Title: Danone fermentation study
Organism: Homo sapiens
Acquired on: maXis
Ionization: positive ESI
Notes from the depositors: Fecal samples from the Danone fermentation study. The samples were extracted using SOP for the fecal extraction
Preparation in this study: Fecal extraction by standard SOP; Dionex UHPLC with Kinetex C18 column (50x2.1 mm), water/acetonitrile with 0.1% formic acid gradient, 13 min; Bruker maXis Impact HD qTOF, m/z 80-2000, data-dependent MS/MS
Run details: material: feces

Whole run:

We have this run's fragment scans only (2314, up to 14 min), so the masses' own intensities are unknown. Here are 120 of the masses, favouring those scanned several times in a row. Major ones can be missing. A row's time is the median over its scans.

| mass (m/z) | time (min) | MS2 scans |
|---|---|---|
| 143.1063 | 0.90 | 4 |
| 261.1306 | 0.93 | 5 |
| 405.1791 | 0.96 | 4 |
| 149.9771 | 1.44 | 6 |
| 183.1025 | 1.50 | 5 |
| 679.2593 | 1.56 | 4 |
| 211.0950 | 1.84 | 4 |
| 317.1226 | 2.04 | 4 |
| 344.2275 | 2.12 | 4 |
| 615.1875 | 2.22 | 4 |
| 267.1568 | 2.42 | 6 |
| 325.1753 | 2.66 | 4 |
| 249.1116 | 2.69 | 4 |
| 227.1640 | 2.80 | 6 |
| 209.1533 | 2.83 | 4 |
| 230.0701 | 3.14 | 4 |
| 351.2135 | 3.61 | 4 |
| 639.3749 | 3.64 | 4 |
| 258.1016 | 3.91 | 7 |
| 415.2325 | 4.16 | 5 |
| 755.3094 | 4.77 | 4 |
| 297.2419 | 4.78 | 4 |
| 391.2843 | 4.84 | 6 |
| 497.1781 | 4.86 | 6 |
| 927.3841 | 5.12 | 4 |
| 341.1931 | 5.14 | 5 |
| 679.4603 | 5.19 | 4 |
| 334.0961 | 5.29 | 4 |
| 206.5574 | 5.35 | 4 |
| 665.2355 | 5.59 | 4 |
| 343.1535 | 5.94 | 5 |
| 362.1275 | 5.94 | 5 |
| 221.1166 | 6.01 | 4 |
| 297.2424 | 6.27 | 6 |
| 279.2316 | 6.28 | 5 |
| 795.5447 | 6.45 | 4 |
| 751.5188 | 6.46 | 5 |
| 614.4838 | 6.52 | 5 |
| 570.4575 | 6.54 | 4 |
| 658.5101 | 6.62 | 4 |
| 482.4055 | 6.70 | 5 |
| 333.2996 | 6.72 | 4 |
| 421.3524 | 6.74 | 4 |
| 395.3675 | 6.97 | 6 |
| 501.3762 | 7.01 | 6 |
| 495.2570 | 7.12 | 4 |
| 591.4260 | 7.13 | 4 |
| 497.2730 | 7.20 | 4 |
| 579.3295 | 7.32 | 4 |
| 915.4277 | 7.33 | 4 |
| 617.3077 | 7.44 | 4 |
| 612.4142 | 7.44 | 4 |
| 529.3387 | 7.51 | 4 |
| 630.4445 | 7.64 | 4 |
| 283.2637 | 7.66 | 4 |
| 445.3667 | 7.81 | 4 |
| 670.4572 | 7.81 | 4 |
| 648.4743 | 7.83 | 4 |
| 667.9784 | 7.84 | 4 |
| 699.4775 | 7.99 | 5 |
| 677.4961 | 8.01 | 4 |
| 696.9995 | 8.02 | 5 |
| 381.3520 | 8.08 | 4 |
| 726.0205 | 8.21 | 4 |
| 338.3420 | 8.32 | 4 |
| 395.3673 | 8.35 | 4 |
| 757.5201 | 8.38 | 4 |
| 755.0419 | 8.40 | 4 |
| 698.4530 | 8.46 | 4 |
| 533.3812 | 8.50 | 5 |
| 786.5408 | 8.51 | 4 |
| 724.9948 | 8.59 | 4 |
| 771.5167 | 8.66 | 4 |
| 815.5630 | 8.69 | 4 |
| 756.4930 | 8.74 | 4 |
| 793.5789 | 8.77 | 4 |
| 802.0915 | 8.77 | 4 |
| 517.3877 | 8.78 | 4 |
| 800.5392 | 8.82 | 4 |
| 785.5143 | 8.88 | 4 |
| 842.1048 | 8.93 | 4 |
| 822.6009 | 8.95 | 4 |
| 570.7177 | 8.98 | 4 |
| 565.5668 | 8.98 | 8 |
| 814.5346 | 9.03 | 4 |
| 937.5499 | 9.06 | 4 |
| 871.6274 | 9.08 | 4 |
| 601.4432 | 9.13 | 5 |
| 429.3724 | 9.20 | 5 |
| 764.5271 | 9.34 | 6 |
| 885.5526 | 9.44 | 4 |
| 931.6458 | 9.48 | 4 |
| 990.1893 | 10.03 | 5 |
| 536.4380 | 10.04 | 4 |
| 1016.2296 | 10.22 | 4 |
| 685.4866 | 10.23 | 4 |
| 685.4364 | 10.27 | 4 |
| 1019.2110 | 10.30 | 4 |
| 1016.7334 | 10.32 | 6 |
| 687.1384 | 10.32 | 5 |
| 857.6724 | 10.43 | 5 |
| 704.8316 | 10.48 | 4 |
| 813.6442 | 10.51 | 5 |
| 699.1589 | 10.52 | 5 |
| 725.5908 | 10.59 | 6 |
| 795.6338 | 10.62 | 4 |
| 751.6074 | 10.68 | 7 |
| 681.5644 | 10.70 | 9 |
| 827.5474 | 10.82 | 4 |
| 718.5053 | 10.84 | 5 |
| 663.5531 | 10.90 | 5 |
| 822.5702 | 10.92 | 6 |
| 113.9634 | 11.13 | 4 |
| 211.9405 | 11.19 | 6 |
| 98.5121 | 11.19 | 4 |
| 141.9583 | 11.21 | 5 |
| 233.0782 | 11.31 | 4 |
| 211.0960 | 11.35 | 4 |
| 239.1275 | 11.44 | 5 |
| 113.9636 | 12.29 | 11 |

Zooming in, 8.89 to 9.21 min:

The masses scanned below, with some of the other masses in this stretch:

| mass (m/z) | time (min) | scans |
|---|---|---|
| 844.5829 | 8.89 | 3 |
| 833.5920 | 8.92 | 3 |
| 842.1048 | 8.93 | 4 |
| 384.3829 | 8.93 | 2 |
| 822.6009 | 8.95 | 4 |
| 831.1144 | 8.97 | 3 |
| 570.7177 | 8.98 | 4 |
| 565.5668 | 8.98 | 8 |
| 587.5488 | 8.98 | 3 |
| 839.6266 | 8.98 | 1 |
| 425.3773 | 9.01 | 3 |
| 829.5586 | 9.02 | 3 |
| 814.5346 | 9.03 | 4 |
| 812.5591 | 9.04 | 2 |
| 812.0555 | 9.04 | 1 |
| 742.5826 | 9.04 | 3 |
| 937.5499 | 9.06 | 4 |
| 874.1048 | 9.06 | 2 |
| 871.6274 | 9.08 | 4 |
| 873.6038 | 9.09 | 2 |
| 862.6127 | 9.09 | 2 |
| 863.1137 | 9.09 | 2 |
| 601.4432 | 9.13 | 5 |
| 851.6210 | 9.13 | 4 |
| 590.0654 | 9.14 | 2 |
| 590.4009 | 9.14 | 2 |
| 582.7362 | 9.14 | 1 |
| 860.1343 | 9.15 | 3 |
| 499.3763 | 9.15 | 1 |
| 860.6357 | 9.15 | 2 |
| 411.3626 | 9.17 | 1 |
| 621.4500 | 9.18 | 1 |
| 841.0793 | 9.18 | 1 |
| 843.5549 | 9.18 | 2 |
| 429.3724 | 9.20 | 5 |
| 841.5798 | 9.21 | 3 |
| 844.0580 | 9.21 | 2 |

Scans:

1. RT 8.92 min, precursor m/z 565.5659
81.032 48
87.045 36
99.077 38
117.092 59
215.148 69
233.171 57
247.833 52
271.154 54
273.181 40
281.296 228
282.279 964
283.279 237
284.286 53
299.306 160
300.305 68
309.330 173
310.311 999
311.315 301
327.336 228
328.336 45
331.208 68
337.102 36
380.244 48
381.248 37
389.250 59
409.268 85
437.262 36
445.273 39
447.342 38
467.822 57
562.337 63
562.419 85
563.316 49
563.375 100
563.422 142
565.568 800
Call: [M+H]+ of C36H72N2O2; probably N-[2-(hexadecanoylamino)ethyl]octadecanamide, CCCCCCCCCCCCCCCCCC(=O)NCCNC(=O)CCCCCCCCCCCCCCC or a near isomer. Class: Fatty Acyls. A better scan would help confirm this.
Peak assignments:
281.296 C18H37N2+
282.279 C18H36NO+
299.306 C18H39N2O+
310.311 C20H40NO+
327.336 C20H43N2O+
565.568 precursor

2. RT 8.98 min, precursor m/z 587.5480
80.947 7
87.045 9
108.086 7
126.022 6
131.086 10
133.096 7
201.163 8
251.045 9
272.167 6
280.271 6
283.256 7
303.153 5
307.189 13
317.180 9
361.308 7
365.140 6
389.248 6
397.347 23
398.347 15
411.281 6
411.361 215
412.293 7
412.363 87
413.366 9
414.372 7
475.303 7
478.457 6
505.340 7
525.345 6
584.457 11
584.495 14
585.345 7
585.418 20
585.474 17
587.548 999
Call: Elutes with scan 1, and the two masses fit one molecule, C36H72N2O2, as [M+H]+ there and [M+Na]+ here. So this ion is probably C36H72N2NaO2+.

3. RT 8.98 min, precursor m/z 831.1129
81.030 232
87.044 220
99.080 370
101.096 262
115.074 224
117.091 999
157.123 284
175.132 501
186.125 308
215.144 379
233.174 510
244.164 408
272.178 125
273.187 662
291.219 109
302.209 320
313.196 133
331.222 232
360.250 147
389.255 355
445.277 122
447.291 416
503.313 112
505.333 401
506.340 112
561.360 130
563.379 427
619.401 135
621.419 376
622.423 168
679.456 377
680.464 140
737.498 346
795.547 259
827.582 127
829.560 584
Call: By mass alone: 157.123 C9H17O2+, 117.091 C6H13O2+, 99.080 C6H11O+, 87.044 C4H7O2+.

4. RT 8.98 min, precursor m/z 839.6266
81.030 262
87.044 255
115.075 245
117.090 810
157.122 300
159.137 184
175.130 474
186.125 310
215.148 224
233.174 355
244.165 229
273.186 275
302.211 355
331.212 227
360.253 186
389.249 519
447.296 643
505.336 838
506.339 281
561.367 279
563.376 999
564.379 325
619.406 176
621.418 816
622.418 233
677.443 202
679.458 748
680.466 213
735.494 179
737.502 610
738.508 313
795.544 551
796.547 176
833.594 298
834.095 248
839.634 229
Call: By mass alone: 115.075 C6H11O2+, 87.044 C4H7O2+.

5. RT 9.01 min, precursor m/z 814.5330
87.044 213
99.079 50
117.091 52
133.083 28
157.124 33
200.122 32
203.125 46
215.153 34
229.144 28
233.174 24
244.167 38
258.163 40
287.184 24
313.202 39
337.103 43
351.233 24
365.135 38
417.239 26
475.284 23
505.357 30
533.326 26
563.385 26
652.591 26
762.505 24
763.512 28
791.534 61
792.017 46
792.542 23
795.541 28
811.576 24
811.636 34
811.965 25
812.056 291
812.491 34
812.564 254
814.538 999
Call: By mass alone: 117.091 C6H13O2+, 87.044 C4H7O2+.

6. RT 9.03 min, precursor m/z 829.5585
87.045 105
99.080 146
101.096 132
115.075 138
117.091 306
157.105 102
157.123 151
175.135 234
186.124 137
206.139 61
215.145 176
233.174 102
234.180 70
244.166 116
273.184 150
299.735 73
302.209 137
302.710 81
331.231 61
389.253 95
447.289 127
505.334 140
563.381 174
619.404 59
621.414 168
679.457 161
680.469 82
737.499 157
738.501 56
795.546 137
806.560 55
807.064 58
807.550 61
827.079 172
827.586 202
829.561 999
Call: By mass alone: 157.123 C9H17O2+, 117.091 C6H13O2+.

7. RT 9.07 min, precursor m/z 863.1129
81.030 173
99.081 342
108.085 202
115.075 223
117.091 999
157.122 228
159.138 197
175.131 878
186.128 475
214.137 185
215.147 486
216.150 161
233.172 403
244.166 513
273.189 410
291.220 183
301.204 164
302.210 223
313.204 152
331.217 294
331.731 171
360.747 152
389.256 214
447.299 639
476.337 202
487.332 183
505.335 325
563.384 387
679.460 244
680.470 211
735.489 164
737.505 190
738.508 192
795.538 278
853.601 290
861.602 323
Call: By mass alone: 115.075 C6H11O2+, 99.081 C6H11O+.

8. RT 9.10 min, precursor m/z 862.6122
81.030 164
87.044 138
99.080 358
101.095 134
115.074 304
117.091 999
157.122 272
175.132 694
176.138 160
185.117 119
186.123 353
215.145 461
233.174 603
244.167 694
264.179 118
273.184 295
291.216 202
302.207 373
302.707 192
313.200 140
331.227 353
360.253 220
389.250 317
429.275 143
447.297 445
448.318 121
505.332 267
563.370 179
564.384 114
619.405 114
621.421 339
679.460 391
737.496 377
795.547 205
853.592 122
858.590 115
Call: By mass alone: 157.122 C9H17O2+, 87.044 C4H7O2+.

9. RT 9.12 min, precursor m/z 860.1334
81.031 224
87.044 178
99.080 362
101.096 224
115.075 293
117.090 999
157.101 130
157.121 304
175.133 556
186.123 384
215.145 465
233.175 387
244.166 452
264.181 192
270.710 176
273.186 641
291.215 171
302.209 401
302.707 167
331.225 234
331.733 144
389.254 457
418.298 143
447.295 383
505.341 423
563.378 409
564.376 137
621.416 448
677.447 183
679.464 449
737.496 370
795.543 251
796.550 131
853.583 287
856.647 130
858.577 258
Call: By mass alone: 157.101 C12H13+, 101.096 C6H13O+, 87.044 C4H7O2+.

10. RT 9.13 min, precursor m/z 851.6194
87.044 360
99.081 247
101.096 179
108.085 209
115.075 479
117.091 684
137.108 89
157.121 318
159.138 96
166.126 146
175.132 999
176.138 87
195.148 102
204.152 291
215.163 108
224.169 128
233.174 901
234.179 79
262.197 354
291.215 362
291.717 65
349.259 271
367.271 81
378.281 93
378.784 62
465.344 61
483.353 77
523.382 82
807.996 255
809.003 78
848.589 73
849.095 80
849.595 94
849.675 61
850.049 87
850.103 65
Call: By mass alone: 159.138 C9H19O2+, 137.108 C8H13N2+, 117.091 C6H13O2+, 99.081 C6H11O+, 87.044 C4H7O2+.

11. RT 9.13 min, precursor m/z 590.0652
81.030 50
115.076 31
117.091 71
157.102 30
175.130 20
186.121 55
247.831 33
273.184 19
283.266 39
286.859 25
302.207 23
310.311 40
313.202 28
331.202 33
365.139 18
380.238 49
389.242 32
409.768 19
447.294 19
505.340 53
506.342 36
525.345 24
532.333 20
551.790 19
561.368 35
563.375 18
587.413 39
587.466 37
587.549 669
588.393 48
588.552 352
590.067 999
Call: Likely inorganic or metal-containing ion.

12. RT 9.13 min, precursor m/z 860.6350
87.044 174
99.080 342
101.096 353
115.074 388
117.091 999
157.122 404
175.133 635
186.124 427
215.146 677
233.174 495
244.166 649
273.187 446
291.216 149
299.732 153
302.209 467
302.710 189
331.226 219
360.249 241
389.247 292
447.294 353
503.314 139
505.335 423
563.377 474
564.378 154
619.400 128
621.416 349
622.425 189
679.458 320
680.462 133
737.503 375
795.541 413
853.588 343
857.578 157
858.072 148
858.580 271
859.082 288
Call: By mass alone: 101.096 C6H13O+, 87.044 C4H7O2+.

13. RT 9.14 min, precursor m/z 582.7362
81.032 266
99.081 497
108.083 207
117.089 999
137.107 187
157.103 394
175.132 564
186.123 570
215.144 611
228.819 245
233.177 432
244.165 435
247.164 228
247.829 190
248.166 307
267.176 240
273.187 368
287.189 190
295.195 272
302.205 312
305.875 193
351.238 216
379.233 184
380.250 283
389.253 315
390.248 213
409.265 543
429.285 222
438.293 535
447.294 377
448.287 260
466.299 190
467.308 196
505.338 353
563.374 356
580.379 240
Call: By mass alone: 137.107 C8H13N2+, 99.081 C6H11O+.

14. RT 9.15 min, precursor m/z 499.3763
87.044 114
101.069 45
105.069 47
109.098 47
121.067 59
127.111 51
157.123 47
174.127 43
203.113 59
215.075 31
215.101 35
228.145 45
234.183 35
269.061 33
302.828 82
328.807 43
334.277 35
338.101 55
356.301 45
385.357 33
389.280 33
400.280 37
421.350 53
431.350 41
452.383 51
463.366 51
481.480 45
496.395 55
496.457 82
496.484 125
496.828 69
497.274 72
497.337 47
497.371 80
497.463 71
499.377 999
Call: Best ion formula, uncertain: C30H52NaO4+. A better scan would help confirm this.

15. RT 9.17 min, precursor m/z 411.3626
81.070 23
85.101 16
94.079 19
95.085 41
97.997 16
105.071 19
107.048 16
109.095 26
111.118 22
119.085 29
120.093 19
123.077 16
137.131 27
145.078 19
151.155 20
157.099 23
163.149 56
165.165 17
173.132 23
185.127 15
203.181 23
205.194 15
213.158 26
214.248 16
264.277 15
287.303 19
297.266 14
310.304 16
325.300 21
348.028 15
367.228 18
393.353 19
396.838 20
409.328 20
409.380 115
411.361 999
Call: Composition C29H47O+; not identified further. A better scan would help confirm this.

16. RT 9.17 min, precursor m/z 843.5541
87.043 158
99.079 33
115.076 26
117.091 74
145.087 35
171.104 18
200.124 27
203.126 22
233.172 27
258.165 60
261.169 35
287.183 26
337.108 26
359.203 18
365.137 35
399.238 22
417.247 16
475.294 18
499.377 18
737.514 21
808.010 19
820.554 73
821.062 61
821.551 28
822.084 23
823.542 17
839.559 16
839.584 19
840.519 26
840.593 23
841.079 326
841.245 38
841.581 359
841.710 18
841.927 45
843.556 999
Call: By mass alone: 115.076 C6H11O2+, 87.043 C4H7O2+.

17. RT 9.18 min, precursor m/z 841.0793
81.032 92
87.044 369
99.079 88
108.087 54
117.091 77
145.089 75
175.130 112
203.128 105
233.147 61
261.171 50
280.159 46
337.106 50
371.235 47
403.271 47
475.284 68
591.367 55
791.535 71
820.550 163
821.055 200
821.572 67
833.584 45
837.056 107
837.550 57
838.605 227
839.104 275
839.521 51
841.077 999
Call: By mass alone: 117.091 C6H13O2+, 87.044 C4H7O2+.

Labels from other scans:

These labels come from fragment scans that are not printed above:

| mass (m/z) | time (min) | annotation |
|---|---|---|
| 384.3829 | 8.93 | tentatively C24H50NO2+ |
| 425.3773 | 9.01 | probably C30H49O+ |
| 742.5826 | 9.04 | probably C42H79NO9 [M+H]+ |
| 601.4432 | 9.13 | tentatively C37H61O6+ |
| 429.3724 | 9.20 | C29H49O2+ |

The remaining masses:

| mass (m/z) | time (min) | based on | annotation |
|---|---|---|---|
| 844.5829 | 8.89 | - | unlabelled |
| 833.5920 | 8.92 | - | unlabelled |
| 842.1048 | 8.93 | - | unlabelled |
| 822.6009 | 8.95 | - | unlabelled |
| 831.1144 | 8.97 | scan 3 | unlabelled |
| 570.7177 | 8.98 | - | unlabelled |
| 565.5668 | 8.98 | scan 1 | likely N-[2-(hexadecanoylamino)ethyl]octadecanamide or an isomer, C36H72N2O2 [M+H]+, usually a lab contaminant |
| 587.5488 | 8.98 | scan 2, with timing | probably [M+Na]+ of the molecule that gives 565.5668 (likely N-[2-(hexadecanoylamino)ethyl]octadecanamide or an isomer), usually a lab contaminant |
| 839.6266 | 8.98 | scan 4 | unlabelled |
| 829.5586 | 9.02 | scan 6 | unlabelled |
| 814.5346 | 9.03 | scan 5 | unlabelled |
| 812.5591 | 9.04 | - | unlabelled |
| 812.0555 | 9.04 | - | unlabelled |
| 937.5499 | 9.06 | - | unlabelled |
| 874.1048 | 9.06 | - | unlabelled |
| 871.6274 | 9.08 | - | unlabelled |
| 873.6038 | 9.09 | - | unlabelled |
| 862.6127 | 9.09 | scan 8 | unlabelled |
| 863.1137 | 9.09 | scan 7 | unlabelled |
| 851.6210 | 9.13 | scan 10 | unlabelled |
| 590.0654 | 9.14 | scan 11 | probably an inorganic or metal-containing ion |
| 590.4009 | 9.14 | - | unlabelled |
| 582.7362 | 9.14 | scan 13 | unlabelled |
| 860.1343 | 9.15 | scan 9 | unlabelled |
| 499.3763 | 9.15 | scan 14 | tentatively C30H52NaO4+ |
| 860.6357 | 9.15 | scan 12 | unlabelled |
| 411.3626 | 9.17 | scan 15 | probably C29H47O+ |
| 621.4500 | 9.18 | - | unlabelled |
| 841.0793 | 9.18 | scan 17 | unlabelled |
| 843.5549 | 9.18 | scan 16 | unlabelled |
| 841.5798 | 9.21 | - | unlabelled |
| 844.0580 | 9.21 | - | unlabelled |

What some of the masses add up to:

- At 8.98 min, 2 masses probably come from one molecule, likely N-[2-(hexadecanoylamino)ethyl]octadecanamide or an isomer (C36H72N2O2), usually a lab contaminant: 565.5668 [M+H]+ and 587.5488 [M+Na]+.